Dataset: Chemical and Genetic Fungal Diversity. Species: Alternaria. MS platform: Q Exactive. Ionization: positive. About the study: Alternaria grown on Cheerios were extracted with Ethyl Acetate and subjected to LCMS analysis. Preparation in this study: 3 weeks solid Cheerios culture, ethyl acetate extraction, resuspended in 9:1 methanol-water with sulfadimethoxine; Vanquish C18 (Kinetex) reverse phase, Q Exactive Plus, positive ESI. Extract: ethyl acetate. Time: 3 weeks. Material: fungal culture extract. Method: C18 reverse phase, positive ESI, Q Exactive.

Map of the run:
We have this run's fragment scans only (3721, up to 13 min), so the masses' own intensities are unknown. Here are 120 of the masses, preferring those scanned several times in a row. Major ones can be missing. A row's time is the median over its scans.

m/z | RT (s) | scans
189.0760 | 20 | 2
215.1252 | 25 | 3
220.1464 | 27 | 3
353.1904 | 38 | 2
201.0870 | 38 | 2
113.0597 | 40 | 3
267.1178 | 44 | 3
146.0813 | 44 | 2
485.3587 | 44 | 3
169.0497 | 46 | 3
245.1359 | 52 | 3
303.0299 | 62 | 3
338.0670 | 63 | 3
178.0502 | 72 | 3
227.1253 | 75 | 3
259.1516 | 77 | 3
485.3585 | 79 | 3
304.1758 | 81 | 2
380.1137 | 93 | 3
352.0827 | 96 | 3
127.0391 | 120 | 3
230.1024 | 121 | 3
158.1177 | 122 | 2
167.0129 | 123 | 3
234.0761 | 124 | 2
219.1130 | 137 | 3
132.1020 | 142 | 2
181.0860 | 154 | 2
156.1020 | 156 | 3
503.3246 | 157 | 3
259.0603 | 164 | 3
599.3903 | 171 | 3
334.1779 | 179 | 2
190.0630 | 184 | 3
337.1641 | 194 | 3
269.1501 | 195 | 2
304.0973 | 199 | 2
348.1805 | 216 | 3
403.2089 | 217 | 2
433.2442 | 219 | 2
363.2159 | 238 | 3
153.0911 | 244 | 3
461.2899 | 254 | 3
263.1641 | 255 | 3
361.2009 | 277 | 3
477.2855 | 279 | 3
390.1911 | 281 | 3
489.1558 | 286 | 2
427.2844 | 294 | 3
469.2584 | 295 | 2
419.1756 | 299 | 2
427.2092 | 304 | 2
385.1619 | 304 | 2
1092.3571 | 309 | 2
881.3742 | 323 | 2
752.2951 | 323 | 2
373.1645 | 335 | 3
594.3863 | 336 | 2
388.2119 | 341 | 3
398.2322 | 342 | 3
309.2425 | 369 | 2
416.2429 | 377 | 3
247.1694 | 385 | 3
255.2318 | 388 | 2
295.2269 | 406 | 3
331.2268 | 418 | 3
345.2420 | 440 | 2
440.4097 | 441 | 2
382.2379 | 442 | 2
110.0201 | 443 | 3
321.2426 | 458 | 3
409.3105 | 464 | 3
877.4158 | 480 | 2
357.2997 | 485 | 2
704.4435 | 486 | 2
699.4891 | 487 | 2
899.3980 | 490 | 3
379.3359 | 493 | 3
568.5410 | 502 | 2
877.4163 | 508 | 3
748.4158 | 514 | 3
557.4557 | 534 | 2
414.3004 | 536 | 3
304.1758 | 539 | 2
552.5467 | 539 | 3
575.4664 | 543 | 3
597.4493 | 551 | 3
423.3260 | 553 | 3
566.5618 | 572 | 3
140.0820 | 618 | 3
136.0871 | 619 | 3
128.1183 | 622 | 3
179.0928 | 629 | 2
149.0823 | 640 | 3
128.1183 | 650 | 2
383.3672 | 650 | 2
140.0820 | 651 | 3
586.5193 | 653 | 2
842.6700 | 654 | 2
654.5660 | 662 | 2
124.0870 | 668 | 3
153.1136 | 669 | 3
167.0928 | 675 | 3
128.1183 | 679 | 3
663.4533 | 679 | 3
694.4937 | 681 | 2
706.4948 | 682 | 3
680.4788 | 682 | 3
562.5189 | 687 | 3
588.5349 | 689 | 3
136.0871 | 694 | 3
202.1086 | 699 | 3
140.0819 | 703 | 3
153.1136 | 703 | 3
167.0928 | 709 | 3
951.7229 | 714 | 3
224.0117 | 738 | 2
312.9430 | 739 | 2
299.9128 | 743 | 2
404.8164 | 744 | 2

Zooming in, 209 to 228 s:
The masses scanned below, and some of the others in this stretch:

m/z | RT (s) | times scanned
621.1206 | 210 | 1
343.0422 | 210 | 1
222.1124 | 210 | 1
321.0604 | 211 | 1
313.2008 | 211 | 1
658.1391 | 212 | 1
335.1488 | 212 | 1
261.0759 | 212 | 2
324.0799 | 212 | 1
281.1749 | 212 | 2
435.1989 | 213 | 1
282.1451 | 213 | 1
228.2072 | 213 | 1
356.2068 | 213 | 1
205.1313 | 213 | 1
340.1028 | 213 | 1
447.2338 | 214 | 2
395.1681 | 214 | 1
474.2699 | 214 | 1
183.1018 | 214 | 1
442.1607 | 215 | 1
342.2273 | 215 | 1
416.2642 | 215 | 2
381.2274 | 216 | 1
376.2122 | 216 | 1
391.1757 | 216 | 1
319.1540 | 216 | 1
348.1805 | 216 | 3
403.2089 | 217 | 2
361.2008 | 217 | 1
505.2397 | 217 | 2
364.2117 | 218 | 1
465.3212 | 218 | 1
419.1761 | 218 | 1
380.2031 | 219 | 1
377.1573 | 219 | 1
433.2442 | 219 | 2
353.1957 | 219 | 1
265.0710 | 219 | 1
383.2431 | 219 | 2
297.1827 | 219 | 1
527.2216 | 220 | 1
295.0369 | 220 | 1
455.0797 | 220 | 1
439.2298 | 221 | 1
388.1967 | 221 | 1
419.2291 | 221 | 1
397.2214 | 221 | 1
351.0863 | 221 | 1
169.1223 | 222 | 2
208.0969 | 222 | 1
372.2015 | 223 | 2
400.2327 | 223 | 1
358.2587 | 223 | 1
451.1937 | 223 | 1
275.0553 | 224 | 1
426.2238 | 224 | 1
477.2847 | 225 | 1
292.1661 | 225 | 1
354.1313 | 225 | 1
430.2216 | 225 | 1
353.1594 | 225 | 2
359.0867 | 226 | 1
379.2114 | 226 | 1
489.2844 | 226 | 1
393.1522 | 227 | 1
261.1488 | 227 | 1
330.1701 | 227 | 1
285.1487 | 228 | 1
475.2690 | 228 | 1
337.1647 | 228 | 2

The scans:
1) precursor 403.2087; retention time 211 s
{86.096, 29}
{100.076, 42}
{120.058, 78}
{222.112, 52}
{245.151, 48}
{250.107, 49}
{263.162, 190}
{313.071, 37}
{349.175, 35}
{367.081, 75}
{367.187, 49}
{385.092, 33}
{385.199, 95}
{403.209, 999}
Losses from the precursor: H2O to 385.199, 2 H2O to 367.187. Fragments with one fitting formula: 100.076 C5H10NO+, 86.096 C5H12N+.

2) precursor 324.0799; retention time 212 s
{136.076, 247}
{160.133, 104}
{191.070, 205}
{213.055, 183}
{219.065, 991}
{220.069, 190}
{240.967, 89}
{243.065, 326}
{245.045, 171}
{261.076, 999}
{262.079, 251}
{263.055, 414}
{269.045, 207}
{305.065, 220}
Probably not a sample metabolite as such: calcium adduct ion, CaC10H22NO6S+.

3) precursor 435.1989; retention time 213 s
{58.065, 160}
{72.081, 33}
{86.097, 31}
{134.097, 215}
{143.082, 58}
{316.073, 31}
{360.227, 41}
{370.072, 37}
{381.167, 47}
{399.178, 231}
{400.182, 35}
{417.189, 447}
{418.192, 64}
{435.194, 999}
Losses from the precursor: H2O to 417.189, 2 H2O to 399.178, 3 H2O to 381.167. Fragments with one fitting formula: 143.082 C6H11N2O2+, 134.097 C9H12N+, 86.097 C5H12N+, 72.081 C4H10N+, 58.065 C3H8N+. Formula candidates: C19H27N6O6+, score 0.28.

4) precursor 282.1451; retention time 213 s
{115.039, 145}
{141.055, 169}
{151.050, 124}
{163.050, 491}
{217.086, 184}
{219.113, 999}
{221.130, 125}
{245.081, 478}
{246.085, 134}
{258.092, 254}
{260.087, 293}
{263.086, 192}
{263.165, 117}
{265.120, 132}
Losses from the precursor: NH3 to 265.120. Ion formula probably C13H20N3O4+.

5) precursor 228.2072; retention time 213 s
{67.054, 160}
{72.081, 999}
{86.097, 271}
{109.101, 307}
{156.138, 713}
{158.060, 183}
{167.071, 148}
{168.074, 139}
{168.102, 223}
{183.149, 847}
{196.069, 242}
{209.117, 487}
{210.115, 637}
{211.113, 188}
Losses from the precursor: C2H7N to 183.149. The ion is C12H26N3O+. A better scan would help confirm this.

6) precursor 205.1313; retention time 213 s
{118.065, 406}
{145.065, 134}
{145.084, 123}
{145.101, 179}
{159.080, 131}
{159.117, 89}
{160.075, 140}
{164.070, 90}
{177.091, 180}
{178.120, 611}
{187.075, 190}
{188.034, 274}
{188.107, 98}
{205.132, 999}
Losses from the precursor: HCN to 178.120. Ion formula probably C10H18N2NaO+. A better scan would help confirm this.

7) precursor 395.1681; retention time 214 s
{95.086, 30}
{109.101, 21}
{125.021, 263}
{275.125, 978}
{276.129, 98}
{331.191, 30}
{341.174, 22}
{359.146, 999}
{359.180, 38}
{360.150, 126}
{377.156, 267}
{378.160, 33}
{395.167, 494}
Losses from the precursor: 2 H2O to 359.146. Ion C18H28NaO8+, likely [M+Na]+ of C18H28O8; structure open.

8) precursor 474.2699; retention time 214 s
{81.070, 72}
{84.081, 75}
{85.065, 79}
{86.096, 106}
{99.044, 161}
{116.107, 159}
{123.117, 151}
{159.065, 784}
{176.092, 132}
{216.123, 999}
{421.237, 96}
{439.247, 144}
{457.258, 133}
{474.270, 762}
Ion C23H40NO9+, likely [M+H]+ of C23H39NO9; structure open. A better scan would help confirm this.
Ranked candidates for C23H39NO9 [M+H]+: COC(=O)CCC(=O)OCCOCCN1C(C)(C)CC(OC(=O)CCC(=O)OC)CC1(C)C (in silico): 0.18 | not listed: 0.82

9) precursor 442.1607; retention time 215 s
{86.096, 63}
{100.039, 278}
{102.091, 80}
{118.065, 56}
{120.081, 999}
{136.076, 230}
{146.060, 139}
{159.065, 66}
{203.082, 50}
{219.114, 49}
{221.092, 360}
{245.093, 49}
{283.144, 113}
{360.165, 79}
Fragments with one fitting formula: 159.065 C7H11O4+, 136.076 C8H10NO+, 120.081 C8H10N+, 102.091 C5H12NO+, 100.039 C4H6NO2+. Formula candidates: C22H24N3O7+, score 0.81. If right, neutral C22H23N3O7, [M+H]+.

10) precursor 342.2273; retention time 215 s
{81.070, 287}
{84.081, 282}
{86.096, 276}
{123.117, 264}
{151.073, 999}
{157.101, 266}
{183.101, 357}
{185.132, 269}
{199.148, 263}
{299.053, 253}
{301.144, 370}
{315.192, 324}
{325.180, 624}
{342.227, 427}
The ion is C18H32NO5+. A better scan would help confirm this.

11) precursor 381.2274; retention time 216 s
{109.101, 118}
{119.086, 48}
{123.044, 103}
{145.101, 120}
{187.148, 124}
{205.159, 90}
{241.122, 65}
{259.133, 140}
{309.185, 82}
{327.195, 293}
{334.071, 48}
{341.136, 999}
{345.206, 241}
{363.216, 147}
Losses from the precursor: H2O to 363.216, 2 H2O to 345.206, 3 H2O to 327.195. Ion C21H33O6+, likely [M+H]+ of C21H32O6; structure open.

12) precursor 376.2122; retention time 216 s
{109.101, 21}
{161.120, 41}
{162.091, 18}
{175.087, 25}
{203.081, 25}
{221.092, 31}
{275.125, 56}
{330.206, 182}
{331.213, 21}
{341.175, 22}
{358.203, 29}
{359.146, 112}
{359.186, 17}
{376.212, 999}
Losses from the precursor: H2O + NH3 to 341.175, CH2O2 to 330.206. Ion formula probably C21H30NO5+.

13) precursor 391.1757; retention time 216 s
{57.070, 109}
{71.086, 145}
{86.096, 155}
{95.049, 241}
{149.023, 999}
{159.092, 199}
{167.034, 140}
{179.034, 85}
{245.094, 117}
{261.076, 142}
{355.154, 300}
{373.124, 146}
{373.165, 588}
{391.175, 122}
Losses from the precursor: H2O to 373.165, 2 H2O to 355.154. Fragments with one fitting formula: 159.092 C10H11N2+, 95.049 C6H7O+, 86.096 C5H12N+, 71.086 C5H11+, 57.070 C4H9+. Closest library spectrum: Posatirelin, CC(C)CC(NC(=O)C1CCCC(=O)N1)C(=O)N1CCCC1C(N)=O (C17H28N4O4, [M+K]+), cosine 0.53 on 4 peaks; too weak to name it.

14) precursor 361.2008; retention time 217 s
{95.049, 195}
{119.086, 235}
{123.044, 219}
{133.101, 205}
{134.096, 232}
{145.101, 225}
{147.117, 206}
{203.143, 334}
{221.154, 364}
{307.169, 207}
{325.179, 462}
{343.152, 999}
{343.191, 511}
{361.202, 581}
Losses from the precursor: H2O to 343.191, 2 H2O to 325.179, 3 H2O to 307.169. Peaks explained: 343.191 C21H27O4+, 325.179 C21H25O3+, 221.154 C14H21O2+, 203.143 C14H19O+, 145.101 C11H13+, 119.086 C9H11+. Ion C21H29O5+, likely [M+H]+ of C21H28O5; structure open.

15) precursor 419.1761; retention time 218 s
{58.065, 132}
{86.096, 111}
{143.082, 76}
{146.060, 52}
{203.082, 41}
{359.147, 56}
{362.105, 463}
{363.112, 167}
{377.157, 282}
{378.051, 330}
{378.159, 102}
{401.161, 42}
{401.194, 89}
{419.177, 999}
Fragments with one fitting formula: 143.082 C6H11N2O2+, 86.096 C5H12N+, 58.065 C3H8N+.

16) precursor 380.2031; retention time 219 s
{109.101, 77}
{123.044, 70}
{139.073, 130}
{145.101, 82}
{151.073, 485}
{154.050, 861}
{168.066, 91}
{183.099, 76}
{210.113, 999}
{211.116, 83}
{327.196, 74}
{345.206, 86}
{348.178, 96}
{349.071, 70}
Ion formula probably C18H31NNaO6+. Another ion of the same compound would help confirm this.

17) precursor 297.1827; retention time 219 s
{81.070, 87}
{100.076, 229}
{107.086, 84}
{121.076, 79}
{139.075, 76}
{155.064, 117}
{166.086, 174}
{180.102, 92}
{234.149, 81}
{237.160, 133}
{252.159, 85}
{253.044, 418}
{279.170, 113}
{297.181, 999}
The ion is C18H26NaO2+. Another ion of the same compound would help confirm this.

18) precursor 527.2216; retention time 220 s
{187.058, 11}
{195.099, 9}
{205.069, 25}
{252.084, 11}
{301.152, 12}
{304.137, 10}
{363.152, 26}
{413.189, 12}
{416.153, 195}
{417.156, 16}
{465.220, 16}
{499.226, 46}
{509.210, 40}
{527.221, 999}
Losses from the precursor: H2O to 509.210, CO to 499.226. Ion formula probably C22H36N2NaO11+.

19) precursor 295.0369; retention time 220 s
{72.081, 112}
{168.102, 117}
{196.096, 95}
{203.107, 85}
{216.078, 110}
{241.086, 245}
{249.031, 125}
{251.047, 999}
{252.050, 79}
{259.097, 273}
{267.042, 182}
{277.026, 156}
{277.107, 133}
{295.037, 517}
Losses from the precursor: H2O to 277.026, CO to 267.042, CO2 to 251.047, CH2O2 to 249.031. Ion formula probably C14H12ClO5+.

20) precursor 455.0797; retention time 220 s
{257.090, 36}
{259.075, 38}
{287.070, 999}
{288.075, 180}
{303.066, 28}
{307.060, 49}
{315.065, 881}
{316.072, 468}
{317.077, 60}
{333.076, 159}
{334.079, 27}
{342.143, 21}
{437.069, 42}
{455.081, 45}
Not annotated.

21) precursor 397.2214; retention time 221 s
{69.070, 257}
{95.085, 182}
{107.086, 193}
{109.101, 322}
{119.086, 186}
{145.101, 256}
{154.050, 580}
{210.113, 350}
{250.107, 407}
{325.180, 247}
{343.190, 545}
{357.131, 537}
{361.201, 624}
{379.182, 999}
Losses from the precursor: 2 H2O to 361.201, 3 H2O to 343.190. Fragments with one fitting formula: 154.050 C7H8NO3+, 145.101 C11H13+, 109.101 C8H13+, 107.086 C8H11+, 69.070 C5H9+.

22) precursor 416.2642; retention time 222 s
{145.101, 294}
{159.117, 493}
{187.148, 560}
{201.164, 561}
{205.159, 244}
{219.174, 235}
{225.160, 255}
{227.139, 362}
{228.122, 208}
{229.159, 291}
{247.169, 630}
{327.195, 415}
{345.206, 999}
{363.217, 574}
Assigned product ions: 363.217 C21H31O5+, 345.206 C21H29O4+, 201.164 C15H21+, 187.148 C14H19+. Ion C21H38NO7+, likely [M+NH4]+ of C21H34O7; structure open.

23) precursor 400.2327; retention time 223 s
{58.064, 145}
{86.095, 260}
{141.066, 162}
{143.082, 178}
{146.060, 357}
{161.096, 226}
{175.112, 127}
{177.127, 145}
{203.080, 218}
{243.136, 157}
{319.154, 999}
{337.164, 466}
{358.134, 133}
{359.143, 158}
The ion is C20H34NO7+. A better scan would help confirm this.

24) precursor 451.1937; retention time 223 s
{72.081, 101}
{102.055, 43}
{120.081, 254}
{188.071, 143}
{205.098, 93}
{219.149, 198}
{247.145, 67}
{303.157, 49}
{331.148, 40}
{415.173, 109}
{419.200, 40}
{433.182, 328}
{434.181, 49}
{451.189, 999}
Losses from the precursor: H2O to 433.182, 2 H2O to 415.173. Fragments with one fitting formula: 120.081 C8H10N+, 102.055 C4H8NO2+, 72.081 C4H10N+.

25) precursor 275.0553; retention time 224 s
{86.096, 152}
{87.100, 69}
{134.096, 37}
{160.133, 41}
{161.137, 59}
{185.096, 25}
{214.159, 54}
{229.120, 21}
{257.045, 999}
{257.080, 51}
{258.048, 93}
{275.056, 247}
Losses from the precursor: H2O to 257.045.

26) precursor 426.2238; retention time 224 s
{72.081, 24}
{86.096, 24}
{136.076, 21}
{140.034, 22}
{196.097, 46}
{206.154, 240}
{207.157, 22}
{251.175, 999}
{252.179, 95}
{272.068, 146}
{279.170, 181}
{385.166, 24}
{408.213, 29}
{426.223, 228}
Ion formula probably C20H32N3O7+. Another ion of the same compound would help confirm this.

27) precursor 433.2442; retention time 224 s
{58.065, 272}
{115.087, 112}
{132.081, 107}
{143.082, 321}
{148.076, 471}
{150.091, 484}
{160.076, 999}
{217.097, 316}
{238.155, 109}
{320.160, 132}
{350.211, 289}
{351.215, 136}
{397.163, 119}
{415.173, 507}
Ion C22H33N4O5+, likely [M+H]+ of C22H32N4O5; structure open. A better scan would help confirm this.

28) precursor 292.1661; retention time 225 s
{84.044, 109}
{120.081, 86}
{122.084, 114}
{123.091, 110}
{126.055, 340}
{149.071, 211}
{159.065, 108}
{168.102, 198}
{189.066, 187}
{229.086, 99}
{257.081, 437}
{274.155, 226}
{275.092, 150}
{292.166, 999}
Losses from the precursor: H2O to 274.155. Fragments with one fitting formula: 126.055 C6H8NO2+, 120.081 C8H10N+, 84.044 C4H6NO+.

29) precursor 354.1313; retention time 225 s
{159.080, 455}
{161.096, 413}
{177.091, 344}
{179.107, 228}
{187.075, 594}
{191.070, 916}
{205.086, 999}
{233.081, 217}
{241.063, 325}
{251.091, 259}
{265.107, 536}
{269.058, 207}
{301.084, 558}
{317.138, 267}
Probably not a sample metabolite as such: calcium adduct ion, CaC11H26N2O8+.

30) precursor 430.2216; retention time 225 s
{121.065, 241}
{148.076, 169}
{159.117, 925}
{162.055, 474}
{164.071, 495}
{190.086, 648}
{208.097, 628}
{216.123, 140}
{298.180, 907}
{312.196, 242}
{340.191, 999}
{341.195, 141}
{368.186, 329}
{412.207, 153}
Losses from the precursor: C5H8O4 to 298.180. Peaks explained: 340.191 C21H26NO3+, 159.117 C12H15+. Ion C24H32NO6+, likely [M+H]+ of C24H31NO6; structure open.

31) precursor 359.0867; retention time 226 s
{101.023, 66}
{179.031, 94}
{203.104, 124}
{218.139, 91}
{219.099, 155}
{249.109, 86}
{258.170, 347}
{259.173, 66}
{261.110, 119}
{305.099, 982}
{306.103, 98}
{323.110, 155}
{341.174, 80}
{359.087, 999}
Losses from the precursor: HCl to 323.110, H3PO4 to 261.110. Fragments with one fitting formula: 101.023 C4H5O3+.

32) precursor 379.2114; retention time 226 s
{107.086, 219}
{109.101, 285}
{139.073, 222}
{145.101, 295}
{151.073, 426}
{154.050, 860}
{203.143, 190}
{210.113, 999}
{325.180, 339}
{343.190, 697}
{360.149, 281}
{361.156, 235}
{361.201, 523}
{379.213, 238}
Losses from the precursor: H2O to 361.201, 2 H2O to 343.190, 3 H2O to 325.180. Peaks explained: 361.201 C21H29O5+, 343.190 C21H27O4+, 325.180 C21H25O3+, 145.101 C11H13+, 109.101 C8H13+, 107.086 C8H11+. Ion C21H31O6+, likely [M+H]+ of C21H30O6; structure open.

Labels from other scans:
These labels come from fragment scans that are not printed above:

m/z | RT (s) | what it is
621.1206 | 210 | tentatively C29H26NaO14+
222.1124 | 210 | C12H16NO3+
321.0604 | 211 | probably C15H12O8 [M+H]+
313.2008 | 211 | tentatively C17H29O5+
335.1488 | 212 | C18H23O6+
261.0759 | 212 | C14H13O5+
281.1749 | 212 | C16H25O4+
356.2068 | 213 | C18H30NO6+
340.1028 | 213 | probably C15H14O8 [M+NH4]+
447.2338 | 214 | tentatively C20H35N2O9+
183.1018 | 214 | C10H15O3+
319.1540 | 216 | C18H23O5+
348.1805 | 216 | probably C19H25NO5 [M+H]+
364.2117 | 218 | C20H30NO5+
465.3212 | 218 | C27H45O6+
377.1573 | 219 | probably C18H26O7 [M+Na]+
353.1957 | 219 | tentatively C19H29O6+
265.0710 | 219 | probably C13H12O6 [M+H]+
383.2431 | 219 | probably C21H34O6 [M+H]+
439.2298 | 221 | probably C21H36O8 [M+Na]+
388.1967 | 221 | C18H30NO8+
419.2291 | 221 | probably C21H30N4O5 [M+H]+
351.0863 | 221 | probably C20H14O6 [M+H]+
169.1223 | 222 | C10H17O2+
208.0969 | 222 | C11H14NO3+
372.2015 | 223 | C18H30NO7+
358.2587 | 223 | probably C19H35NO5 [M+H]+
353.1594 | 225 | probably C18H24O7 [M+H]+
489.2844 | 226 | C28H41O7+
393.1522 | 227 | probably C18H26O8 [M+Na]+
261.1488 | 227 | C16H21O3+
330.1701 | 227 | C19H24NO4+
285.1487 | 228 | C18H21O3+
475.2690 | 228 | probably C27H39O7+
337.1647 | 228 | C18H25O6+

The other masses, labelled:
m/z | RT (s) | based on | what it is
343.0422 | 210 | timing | probably [M+Na]+ of the molecule that gives 321.0604 (C15H12O8)
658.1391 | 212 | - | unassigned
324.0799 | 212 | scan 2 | probably a calcium adduct ion
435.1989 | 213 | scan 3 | unassigned
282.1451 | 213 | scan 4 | tentatively C13H20N3O4+
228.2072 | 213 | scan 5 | probably C12H26N3O+
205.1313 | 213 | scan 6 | tentatively C10H18N2NaO+
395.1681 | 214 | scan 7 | probably C18H28O8 [M+Na]+
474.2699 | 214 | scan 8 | probably C23H39NO9 [M+H]+
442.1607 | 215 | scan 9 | unassigned
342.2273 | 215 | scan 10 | probably C18H32NO5+
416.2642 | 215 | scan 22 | probably C21H34O7 [M+NH4]+
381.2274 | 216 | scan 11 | probably C21H32O6 [M+H]+
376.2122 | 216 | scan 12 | tentatively C21H30NO5+
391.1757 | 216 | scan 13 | unassigned
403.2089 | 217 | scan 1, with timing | probably [M+Na]+ of the molecule that gives 381.2274 (C21H32O6)
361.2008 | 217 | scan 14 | probably C21H28O5 [M+H]+
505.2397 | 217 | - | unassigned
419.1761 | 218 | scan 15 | unassigned
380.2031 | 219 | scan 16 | tentatively C18H31NNaO6+
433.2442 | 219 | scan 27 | probably C22H32N4O5 [M+H]+
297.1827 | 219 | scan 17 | probably C18H26NaO2+
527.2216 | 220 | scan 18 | tentatively C22H36N2NaO11+
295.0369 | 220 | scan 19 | tentatively C14H12ClO5+
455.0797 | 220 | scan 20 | unassigned
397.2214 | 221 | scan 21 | unassigned
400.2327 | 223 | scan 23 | probably C20H34NO7+
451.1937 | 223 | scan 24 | unassigned
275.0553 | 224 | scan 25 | unassigned
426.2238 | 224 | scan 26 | tentatively C20H32N3O7+
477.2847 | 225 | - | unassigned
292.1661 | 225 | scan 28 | unassigned
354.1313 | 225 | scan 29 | probably a calcium adduct ion
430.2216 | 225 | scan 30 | probably C24H31NO6 [M+H]+
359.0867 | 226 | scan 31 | unassigned
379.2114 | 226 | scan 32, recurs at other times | probably C21H30O6 [M+H]+ (perhaps background, or a peak's tail)

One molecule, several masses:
- At 211 s, 2 masses probably come from one molecule, C15H12O8: 321.0604 [M+H]+ and 343.0422 [M+Na]+.
- At 216 s, 2 masses probably come from one molecule, C21H32O6: 381.2274 [M+H]+ and 403.2089 [M+Na]+.